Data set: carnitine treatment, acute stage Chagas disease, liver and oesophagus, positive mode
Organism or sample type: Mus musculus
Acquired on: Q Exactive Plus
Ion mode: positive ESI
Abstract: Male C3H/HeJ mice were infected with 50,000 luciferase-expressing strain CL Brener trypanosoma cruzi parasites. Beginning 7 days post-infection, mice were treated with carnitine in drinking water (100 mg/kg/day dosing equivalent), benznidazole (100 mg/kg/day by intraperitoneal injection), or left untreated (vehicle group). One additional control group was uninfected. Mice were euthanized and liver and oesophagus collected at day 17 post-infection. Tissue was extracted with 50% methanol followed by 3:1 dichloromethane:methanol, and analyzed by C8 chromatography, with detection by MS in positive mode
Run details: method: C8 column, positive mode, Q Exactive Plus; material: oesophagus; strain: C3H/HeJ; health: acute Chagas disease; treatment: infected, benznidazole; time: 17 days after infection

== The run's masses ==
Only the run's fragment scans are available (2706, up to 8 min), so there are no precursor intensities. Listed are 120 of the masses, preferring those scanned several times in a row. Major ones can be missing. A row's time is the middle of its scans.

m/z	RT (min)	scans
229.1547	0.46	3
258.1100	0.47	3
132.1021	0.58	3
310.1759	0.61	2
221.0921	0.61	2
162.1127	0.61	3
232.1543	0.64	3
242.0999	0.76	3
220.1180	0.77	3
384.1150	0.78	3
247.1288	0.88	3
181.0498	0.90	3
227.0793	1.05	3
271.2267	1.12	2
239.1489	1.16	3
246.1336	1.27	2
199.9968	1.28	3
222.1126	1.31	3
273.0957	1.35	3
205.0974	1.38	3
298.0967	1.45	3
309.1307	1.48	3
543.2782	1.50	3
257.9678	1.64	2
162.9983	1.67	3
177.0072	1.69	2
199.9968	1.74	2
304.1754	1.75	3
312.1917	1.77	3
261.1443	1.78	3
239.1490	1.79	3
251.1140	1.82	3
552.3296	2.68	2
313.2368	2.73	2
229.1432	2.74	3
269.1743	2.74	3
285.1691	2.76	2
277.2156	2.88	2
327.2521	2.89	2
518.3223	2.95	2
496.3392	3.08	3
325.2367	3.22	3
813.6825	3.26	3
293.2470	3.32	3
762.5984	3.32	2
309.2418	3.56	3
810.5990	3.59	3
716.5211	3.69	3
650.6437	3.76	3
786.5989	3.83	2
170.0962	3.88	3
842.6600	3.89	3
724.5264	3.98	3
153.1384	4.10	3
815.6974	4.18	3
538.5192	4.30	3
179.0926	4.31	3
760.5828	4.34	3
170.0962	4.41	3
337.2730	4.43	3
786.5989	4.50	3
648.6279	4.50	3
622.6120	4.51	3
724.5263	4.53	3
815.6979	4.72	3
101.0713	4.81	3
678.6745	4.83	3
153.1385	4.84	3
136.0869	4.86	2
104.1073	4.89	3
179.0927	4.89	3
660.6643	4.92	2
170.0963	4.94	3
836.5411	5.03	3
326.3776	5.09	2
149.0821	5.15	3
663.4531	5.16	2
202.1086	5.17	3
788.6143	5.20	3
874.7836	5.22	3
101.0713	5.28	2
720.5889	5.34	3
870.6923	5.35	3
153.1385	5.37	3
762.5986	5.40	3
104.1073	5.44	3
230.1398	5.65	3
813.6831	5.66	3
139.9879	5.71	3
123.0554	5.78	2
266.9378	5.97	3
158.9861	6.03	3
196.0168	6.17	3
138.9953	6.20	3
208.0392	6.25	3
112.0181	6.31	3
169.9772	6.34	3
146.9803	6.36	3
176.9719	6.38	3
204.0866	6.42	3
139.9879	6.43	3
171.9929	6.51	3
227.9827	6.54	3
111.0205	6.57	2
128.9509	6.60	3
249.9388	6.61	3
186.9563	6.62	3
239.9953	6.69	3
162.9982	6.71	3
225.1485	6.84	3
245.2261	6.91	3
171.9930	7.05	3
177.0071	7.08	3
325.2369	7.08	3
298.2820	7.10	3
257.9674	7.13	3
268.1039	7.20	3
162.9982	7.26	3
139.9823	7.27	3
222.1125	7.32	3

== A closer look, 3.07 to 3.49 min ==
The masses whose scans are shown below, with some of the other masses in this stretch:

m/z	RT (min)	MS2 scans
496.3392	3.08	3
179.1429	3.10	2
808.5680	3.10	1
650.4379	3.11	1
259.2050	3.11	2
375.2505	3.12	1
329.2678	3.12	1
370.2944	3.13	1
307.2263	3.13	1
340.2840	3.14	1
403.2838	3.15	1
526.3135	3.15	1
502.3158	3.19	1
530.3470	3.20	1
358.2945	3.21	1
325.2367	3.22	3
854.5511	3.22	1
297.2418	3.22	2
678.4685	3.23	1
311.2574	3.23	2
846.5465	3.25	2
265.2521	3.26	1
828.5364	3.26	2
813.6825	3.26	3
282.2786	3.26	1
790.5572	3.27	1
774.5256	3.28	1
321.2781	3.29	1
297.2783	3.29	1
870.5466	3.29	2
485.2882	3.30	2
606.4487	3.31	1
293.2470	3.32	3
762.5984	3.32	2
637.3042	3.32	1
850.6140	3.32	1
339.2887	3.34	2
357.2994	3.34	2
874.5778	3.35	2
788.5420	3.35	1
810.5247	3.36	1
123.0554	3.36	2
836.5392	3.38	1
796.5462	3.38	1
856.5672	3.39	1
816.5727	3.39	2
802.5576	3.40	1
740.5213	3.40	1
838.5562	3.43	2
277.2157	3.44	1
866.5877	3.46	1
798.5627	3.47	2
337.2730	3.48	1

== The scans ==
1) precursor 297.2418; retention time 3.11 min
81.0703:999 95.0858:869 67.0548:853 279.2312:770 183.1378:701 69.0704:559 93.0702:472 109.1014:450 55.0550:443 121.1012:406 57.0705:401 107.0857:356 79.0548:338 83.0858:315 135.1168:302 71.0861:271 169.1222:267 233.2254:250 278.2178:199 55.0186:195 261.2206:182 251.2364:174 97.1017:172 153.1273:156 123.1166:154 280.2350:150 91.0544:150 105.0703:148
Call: A weak lead: FA 18:1;O2, C18H34O4, [M+H-H2O]+. (p = 0.53).
Peak assignments:
251.2364 C17H31O+
183.1378 C11H19O2+
169.1222 C10H17O2+
153.1273 C10H17O+
135.1168 C10H15+
123.1166 C9H15+
121.1012 C9H13+
109.1014 C8H13+
107.0857 C8H11+
105.0703 C8H9+
97.1017 C7H13+
95.0858 C7H11+
93.0702 C7H9+
91.0544 C7H7+
83.0858 C6H11+
81.0703 C6H9+
79.0548 C6H7+
71.0861 C5H11+
69.0704 C5H9+
67.0548 C5H7+
57.0705 C4H9+
55.0550 C4H7+
55.0186 C3H3O+

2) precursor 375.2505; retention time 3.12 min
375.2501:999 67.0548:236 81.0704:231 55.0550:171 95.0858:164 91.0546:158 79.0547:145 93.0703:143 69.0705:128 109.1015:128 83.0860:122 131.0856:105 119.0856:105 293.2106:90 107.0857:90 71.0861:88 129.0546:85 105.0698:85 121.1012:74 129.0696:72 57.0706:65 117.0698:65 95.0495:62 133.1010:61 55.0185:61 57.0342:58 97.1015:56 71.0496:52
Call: A weak lead: FA 20:3;O2 methyl ester, C21H36O4, [M+Na]+. (p = 0.51).
Peak assignments:
375.2501 precursor
133.1010 C10H13+
131.0856 C10H11+
129.0696 C10H9+
129.0546 C6H9O3+
121.1012 C9H13+
119.0856 C9H11+
117.0698 C9H9+
109.1015 C8H13+
107.0857 C8H11+
105.0698 C8H9+
97.1015 C7H13+
95.0858 C7H11+
95.0495 C6H7O+
93.0703 C7H9+
91.0546 C7H7+
83.0860 C6H11+
81.0704 C6H9+
79.0547 C6H7+
71.0861 C5H11+
71.0496 C4H7O+
69.0705 C5H9+
67.0548 C5H7+
57.0706 C4H9+
57.0342 C3H5O+
55.0550 C4H7+
55.0185 C3H3O+

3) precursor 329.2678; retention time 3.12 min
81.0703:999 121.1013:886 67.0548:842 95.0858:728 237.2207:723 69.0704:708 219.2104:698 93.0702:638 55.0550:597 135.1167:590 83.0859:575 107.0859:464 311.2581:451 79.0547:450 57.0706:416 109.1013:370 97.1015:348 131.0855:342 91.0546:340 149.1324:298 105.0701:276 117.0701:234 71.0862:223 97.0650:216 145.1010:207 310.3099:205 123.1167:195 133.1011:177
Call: Likely formula C19H36O4 ([M+H]+, ion C19H37O4+). (p = 0.78). Class: Fatty Acyls.
Peak assignments:
311.2581 C19H35O3+
219.2104 C16H27+
149.1324 C11H17+
145.1010 C11H13+
135.1167 C10H15+
133.1011 C10H13+
131.0855 C10H11+
123.1167 C9H15+
121.1013 C9H13+
117.0701 C9H9+
109.1013 C8H13+
107.0859 C8H11+
105.0701 C8H9+
97.1015 C7H13+
97.0650 C6H9O+
95.0858 C7H11+
93.0702 C7H9+
91.0546 C7H7+
83.0859 C6H11+
81.0703 C6H9+
79.0547 C6H7+
71.0862 C5H11+
69.0704 C5H9+
67.0548 C5H7+
57.0706 C4H9+
55.0550 C4H7+

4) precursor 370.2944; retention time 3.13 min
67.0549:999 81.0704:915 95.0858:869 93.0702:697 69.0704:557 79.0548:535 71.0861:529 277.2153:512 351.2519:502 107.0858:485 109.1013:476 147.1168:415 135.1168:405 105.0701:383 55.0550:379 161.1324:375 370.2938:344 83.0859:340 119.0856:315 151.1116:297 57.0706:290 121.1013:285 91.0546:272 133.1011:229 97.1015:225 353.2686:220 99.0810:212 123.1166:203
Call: Elutes with scan 2, and together they fit one molecule, C21H36O4, as [M+Na]+ there and [M+NH4]+ here. The ion is then C21H40NO4+.
Peak assignments:
370.2938 precursor
353.2686 C21H37O4+
161.1324 C12H17+
151.1116 C10H15O+
147.1168 C11H15+
135.1168 C10H15+
133.1011 C10H13+
123.1166 C9H15+
121.1013 C9H13+
119.0856 C9H11+
109.1013 C8H13+
107.0858 C8H11+
105.0701 C8H9+
99.0810 C6H11O+
97.1015 C7H13+
95.0858 C7H11+
93.0702 C7H9+
91.0546 C7H7+
83.0859 C6H11+
81.0704 C6H9+
79.0548 C6H7+
71.0861 C5H11+
69.0704 C5H9+
67.0549 C5H7+
57.0706 C4H9+
55.0550 C4H7+

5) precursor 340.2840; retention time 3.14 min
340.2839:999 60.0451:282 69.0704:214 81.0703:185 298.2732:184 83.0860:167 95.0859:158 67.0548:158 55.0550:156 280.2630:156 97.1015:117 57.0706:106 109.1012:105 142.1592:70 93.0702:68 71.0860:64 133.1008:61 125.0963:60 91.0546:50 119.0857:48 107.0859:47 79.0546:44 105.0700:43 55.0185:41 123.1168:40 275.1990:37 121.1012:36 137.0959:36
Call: Ion formula C20H38NO3+; adduct and structure open. (p = 1.00).
Peak assignments:
340.2839 precursor
280.2630 C18H34NO+
142.1592 C9H20N+
137.0959 C9H13O+
133.1008 C10H13+
125.0963 C8H13O+
123.1168 C9H15+
121.1012 C9H13+
119.0857 C9H11+
109.1012 C8H13+
107.0859 C8H11+
105.0700 C8H9+
97.1015 C7H13+
95.0859 C7H11+
93.0702 C7H9+
91.0546 C7H7+
83.0860 C6H11+
81.0703 C6H9+
79.0546 C6H7+
71.0860 C5H11+
69.0704 C5H9+
67.0548 C5H7+
60.0451 C2H6NO+
57.0706 C4H9+
55.0550 C4H7+
55.0185 C3H3O+

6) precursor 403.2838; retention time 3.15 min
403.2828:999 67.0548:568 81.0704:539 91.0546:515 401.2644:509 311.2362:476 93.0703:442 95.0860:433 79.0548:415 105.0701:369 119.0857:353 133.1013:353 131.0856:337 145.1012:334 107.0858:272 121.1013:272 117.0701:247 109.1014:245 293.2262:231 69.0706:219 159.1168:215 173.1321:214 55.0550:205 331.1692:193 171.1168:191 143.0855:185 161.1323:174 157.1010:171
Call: Ion formula C25H39O4+; adduct and structure open. (p = 1.00).
Peak assignments:
403.2828 precursor
293.2262 C22H29+
173.1321 C13H17+
171.1168 C13H15+
161.1323 C12H17+
159.1168 C12H15+
157.1010 C12H13+
145.1012 C11H13+
143.0855 C11H11+
133.1013 C10H13+
131.0856 C10H11+
121.1013 C9H13+
119.0857 C9H11+
117.0701 C9H9+
109.1014 C8H13+
107.0858 C8H11+
105.0701 C8H9+
95.0860 C7H11+
93.0703 C7H9+
91.0546 C7H7+
81.0704 C6H9+
79.0548 C6H7+
69.0706 C5H9+
67.0548 C5H7+
55.0550 C4H7+

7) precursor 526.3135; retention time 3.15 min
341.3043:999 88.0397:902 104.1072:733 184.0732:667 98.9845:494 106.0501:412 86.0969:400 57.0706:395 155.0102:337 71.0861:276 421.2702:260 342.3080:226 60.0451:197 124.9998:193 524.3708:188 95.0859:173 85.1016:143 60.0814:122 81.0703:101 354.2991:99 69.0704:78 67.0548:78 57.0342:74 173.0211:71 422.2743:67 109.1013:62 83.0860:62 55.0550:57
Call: Ion formula C24H49NO9P+; adduct and structure open. (p = 1.00).
Peak assignments:
184.0732 C5H15NO4P+
173.0211 C3H10O6P+
155.0102 C3H8O5P+
124.9998 C2H6O4P+
109.1013 C8H13+
106.0501 C3H8NO3+
104.1072 C5H14NO+
98.9845 H4O4P+
95.0859 C7H11+
88.0397 C3H6NO2+
86.0969 C5H12N+
85.1016 C6H13+
83.0860 C6H11+
81.0703 C6H9+
71.0861 C5H11+
69.0704 C5H9+
67.0548 C5H7+
60.0814 C3H10N+
60.0451 C2H6NO+
57.0706 C4H9+
57.0342 C3H5O+
55.0550 C4H7+

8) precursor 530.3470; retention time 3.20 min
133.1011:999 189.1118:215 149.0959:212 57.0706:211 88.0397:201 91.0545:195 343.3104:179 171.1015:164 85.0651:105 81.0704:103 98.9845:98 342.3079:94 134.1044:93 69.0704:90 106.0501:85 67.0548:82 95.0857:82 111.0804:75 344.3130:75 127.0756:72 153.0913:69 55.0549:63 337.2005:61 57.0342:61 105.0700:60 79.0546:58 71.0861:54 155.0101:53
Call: Ion formula C31H48NO6+; adduct and structure open. (p = 0.97).
Peak assignments:
337.2005 C19H29O5+
189.1118 C9H17O4+
171.1015 C9H15O3+
153.0913 C9H13O2+
149.0959 C10H13O+
133.1011 C10H13+
127.0756 C7H11O2+
111.0804 C7H11O+
105.0700 C8H9+
95.0857 C7H11+
91.0545 C7H7+
85.0651 C5H9O+
81.0704 C6H9+
79.0546 C6H7+
71.0861 C5H11+
69.0704 C5H9+
67.0548 C5H7+
57.0706 C4H9+
57.0342 C3H5O+
55.0549 C4H7+

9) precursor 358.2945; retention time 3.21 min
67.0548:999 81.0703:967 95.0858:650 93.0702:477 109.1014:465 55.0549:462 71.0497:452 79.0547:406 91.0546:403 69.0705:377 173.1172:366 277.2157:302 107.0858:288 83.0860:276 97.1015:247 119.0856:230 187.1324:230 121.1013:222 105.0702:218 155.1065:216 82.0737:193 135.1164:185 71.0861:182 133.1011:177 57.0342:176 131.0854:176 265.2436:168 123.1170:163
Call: Ion formula C20H40NO4+; adduct and structure open. (p = 0.99).
Peak assignments:
277.2157 C18H29O2+
187.1324 C10H19O3+
173.1172 C9H17O3+
155.1065 C9H15O2+
135.1164 C10H15+
133.1011 C10H13+
131.0854 C10H11+
123.1170 C9H15+
121.1013 C9H13+
119.0856 C9H11+
109.1014 C8H13+
107.0858 C8H11+
105.0702 C8H9+
97.1015 C7H13+
95.0858 C7H11+
93.0702 C7H9+
91.0546 C7H7+
83.0860 C6H11+
81.0703 C6H9+
79.0547 C6H7+
71.0861 C5H11+
71.0497 C4H7O+
69.0705 C5H9+
67.0548 C5H7+
57.0342 C3H5O+
55.0549 C4H7+

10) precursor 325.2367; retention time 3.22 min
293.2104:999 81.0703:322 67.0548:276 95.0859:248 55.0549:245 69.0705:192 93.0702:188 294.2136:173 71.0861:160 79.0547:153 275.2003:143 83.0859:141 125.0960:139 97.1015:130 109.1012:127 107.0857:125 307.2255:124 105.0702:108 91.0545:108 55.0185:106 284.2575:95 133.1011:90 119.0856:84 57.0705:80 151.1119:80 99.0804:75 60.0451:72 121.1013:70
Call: Ion formula C19H33O4+; adduct and structure open. (p = 1.00).
Peak assignments:
275.2003 C18H27O2+
151.1119 C10H15O+
133.1011 C10H13+
125.0960 C8H13O+
121.1013 C9H13+
119.0856 C9H11+
109.1012 C8H13+
107.0857 C8H11+
105.0702 C8H9+
99.0804 C6H11O+
97.1015 C7H13+
95.0859 C7H11+
93.0702 C7H9+
91.0545 C7H7+
83.0859 C6H11+
81.0703 C6H9+
79.0547 C6H7+
71.0861 C5H11+
69.0705 C5H9+
67.0548 C5H7+
57.0705 C4H9+
55.0549 C4H7+
55.0185 C3H3O+

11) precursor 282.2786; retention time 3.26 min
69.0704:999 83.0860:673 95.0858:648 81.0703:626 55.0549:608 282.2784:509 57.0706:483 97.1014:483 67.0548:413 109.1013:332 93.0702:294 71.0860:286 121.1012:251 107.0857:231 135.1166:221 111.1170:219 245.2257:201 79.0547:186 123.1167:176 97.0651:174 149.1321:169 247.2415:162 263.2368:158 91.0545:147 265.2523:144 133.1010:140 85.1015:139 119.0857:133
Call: Ion formula C18H36NO+; adduct and structure open. (p = 1.00).
Peak assignments:
282.2784 precursor
265.2523 C18H33O+
247.2415 C18H31+
149.1321 C11H17+
135.1166 C10H15+
133.1010 C10H13+
123.1167 C9H15+
121.1012 C9H13+
119.0857 C9H11+
111.1170 C8H15+
109.1013 C8H13+
107.0857 C8H11+
97.1014 C7H13+
97.0651 C6H9O+
95.0858 C7H11+
93.0702 C7H9+
91.0545 C7H7+
85.1015 C6H13+
83.0860 C6H11+
81.0703 C6H9+
79.0547 C6H7+
71.0860 C5H11+
69.0704 C5H9+
67.0548 C5H7+
57.0706 C4H9+
55.0549 C4H7+

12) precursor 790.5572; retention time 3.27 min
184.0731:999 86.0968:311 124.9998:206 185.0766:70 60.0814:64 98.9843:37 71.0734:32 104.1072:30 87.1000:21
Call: A weak lead: PC 34:2;O2, C42H80NO10P, [M+H]+. (p = 0.64).
Peak assignments:
184.0731 C5H15NO4P+
124.9998 C2H6O4P+
86.0968 C5H12N+
60.0814 C3H10N+

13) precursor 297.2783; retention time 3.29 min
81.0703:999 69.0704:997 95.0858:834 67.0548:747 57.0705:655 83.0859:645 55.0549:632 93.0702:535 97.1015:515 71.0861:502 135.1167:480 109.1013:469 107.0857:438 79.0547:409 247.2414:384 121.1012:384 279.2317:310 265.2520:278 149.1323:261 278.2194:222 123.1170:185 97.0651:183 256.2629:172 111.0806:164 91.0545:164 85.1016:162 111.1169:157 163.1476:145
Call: A weak lead: FA 18:1 methyl ester, C19H36O2, [M+H]+. (p = 0.64).
Peak assignments:
265.2520 C18H33O+
163.1476 C12H19+
149.1323 C11H17+
135.1167 C10H15+
123.1170 C9H15+
121.1012 C9H13+
111.1169 C8H15+
111.0806 C7H11O+
109.1013 C8H13+
107.0857 C8H11+
97.1015 C7H13+
97.0651 C6H9O+
95.0858 C7H11+
93.0702 C7H9+
91.0545 C7H7+
85.1016 C6H13+
83.0859 C6H11+
81.0703 C6H9+
79.0547 C6H7+
71.0861 C5H11+
69.0704 C5H9+
67.0548 C5H7+
57.0705 C4H9+
55.0549 C4H7+

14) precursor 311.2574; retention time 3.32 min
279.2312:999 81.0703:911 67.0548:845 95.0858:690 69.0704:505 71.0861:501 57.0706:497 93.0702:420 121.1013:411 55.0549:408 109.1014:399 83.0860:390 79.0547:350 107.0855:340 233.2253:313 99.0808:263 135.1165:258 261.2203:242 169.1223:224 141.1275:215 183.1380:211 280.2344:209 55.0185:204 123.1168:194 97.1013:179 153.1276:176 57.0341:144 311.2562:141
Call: Ion formula C19H35O3+; adduct and structure open. (p = 1.00).
Peak assignments:
311.2562 precursor
183.1380 C11H19O2+
169.1223 C10H17O2+
153.1276 C10H17O+
141.1275 C9H17O+
135.1165 C10H15+
123.1168 C9H15+
121.1013 C9H13+
109.1014 C8H13+
107.0855 C8H11+
99.0808 C6H11O+
97.1013 C7H13+
95.0858 C7H11+
93.0702 C7H9+
83.0860 C6H11+
81.0703 C6H9+
79.0547 C6H7+
71.0861 C5H11+
69.0704 C5H9+
67.0548 C5H7+
57.0706 C4H9+
57.0341 C3H5O+
55.0549 C4H7+
55.0185 C3H3O+

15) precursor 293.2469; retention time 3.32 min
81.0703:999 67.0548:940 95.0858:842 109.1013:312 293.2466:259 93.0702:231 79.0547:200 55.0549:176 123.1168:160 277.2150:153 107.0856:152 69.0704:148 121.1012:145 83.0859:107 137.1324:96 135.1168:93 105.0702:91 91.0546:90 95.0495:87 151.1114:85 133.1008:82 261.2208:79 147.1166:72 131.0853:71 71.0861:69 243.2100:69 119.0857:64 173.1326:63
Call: A weak lead: FA 18:3 methyl ester, C19H32O2, [M+H]+. (p = 0.83).
Peak assignments:
293.2466 precursor
261.2208 C18H29O+
151.1114 C10H15O+
147.1166 C11H15+
137.1324 C10H17+
135.1168 C10H15+
133.1008 C10H13+
131.0853 C10H11+
123.1168 C9H15+
121.1012 C9H13+
119.0857 C9H11+
109.1013 C8H13+
107.0856 C8H11+
105.0702 C8H9+
95.0858 C7H11+
95.0495 C6H7O+
93.0702 C7H9+
91.0546 C7H7+
83.0859 C6H11+
81.0703 C6H9+
79.0547 C6H7+
71.0861 C5H11+
69.0704 C5H9+
67.0548 C5H7+
55.0549 C4H7+

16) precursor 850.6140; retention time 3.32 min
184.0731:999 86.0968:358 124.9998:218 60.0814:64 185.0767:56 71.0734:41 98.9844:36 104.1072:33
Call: Small ions: 86.0968 C5H12N+, 60.0814 C3H10N+.

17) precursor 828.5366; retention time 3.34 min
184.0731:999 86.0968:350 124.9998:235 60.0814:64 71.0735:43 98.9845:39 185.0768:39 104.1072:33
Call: Tentative composition C44H79NO11P+. (p = 0.87). Class: Glycerophospholipids.
Peak assignments:
184.0731 C5H15NO4P+
124.9998 C2H6O4P+
86.0968 C5H12N+
60.0814 C3H10N+

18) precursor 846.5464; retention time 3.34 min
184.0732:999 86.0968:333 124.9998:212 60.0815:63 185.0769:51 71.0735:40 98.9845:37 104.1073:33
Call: A weak lead: PC 36:4;O4, C44H80NO12P, [M+H]+. (p = 0.51).
Peak assignments:
184.0732 C5H15NO4P+
124.9998 C2H6O4P+
86.0968 C5H12N+
60.0815 C3H10N+

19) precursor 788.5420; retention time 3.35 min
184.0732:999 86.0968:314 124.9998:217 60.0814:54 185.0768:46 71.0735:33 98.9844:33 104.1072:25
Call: Probably PS 36:2, C42H78NO10P, as [M+H]+. (p = 0.85).
Peak assignments:
184.0732 C5H15NO4P+
124.9998 C2H6O4P+
86.0968 C5H12N+
60.0814 C3H10N+

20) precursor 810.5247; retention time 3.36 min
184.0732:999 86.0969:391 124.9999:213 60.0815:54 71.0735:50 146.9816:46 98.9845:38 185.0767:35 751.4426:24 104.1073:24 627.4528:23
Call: Appears at about the same time as scan 19, and together they fit one molecule, C42H78NO10P, as [M+H]+ there and [M+Na]+ here. The ion is then C42H78NNaO10P+.
Peak assignments:
146.9816 C2H5NaO4P+
86.0969 C5H12N+
60.0815 C3H10N+

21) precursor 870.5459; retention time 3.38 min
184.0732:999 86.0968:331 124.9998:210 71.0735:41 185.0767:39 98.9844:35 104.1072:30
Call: Tentative composition C46H81NO12P+. (p = 0.76). Class: Glycerophospholipids.
Peak assignments:
184.0732 C5H15NO4P+
124.9998 C2H6O4P+
86.0968 C5H12N+
Candidates, with the chance of each:
0.15 CCCCCC(O)C=CC1C(=O)CC(O)C1CCCCCCC(=O)OC(COC(=O)CCCCCCCCc1oc(CCC)c(C)c1C)COP(=O)(O)OCC[N+](C)(C)C as [M+H]+
0.08 CCCCCC(O)C=CC1C(=O)CC(O)C1CCCCCCC(=O)OCC(COP(=O)(O)OCC[N+](C)(C)C)OC(=O)CCCCCCCCc1oc(CCC)c(C)c1C as [M+H]+
0.03 CCC=CCC(C=CC1C2CC(OO2)C1CC=CCCCC(=O)OC(COC(=O)CCCCCCCC=CCCCCCCCC)COP(=O)([O-])OCC[N+](C)(C)C)OO as [M+H]+
0.74 not listed

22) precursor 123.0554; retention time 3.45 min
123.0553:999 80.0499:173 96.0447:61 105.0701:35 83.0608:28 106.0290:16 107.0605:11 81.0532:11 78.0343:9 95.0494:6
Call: Tentatively Nicotinamide, NC(=O)c1cccnc1 (C6H6N2O, [M+H]+). (p = 0.58).
Peak assignments:
123.0553 precursor
106.0290 C6H4NO+
96.0447 C5H6NO+
80.0499 C5H6N+
78.0343 C5H4N+
Candidates for C6H6N2O [M+H]+, with the chance of each:
0.58 Nicotinamide, NC(=O)c1cccnc1
0.42 not listed

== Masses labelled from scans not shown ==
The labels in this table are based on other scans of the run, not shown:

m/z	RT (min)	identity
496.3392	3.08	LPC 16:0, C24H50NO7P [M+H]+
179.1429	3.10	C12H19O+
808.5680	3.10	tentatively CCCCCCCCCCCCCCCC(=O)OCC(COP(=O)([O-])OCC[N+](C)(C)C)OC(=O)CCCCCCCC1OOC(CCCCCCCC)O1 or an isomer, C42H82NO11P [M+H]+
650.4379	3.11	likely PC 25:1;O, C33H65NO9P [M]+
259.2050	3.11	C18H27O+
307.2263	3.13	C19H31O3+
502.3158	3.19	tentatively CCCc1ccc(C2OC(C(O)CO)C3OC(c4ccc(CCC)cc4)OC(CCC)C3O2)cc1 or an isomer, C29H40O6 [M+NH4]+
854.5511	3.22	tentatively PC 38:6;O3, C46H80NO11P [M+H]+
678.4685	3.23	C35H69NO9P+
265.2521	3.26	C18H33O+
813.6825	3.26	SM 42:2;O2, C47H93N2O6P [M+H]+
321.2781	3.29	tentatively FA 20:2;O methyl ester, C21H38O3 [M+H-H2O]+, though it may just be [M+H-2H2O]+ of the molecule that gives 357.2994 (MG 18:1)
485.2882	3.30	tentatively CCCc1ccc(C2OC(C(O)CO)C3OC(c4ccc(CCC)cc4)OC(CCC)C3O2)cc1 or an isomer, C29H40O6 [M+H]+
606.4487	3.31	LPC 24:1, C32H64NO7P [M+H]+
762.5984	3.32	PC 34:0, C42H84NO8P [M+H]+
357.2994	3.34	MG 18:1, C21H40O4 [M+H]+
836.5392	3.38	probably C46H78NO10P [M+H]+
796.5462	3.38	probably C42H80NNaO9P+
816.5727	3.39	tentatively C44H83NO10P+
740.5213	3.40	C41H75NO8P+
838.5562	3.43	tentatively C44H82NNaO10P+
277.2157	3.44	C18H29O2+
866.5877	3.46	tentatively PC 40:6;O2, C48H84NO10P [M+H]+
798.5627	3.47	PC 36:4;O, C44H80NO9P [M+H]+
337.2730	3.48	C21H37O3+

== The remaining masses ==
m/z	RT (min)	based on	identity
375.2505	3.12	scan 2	tentatively FA 20:3;O2 methyl ester, C21H36O4 [M+Na]+
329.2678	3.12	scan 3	probably C19H36O4 [M+H]+
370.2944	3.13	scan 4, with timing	probably [M+NH4]+ of the molecule that gives 375.2505 (tentatively FA 20:3;O2 methyl ester)
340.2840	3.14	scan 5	C20H38NO3+
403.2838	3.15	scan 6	C25H39O4+
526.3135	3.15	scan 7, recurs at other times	C24H49NO9P+ (perhaps background, or a peak's tail)
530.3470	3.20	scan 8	C31H48NO6+
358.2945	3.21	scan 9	C20H40NO4+
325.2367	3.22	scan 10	C19H33O4+
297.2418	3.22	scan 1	tentatively FA 18:1;O2, C18H34O4 [M+H-H2O]+
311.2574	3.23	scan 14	C19H35O3+
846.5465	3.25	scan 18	tentatively PC 36:4;O4, C44H80NO12P [M+H]+
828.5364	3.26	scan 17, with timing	probably [M+H-H2O]+ of the molecule that gives 846.5465 (tentatively PC 36:4;O4)
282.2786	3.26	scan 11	C18H36NO+
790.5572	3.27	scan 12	tentatively PC 34:2;O2, C42H80NO10P [M+H]+
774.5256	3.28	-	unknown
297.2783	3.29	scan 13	tentatively FA 18:1 methyl ester, C19H36O2 [M+H]+
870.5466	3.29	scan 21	tentatively C46H81NO12P+
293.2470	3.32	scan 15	tentatively FA 18:3 methyl ester, C19H32O2 [M+H]+
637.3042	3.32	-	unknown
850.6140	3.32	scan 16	unknown
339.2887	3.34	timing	probably [M+H-H2O]+ of the molecule that gives 357.2994 (MG 18:1)
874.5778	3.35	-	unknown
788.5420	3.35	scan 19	likely PS 36:2, C42H78NO10P [M+H]+
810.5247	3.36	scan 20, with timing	probably [M+Na]+ of the molecule that gives 788.5420 (likely PS 36:2)
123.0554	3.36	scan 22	tentatively Nicotinamide, C6H6N2O [M+H]+
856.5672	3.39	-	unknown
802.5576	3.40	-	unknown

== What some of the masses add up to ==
- At 3.12 min, 2 masses probably come from one molecule, tentatively FA 20:3;O2 methyl ester (C21H36O4): 375.2505 [M+Na]+ and 370.2944 [M+NH4]+.
- At 3.25 min, 2 masses probably come from one molecule, tentatively PC 36:4;O4 (C44H80NO12P): 846.5465 [M+H]+ and 828.5364 [M+H-H2O]+.
- At 3.34 min, 2 masses probably come from one molecule, MG 18:1 (C21H40O4): 357.2994 [M+H]+ and 339.2887 [M+H-H2O]+.
- At 3.35 min, 2 masses probably come from one molecule, likely PS 36:2 (C42H78NO10P): 788.5420 [M+H]+ and 810.5247 [M+Na]+.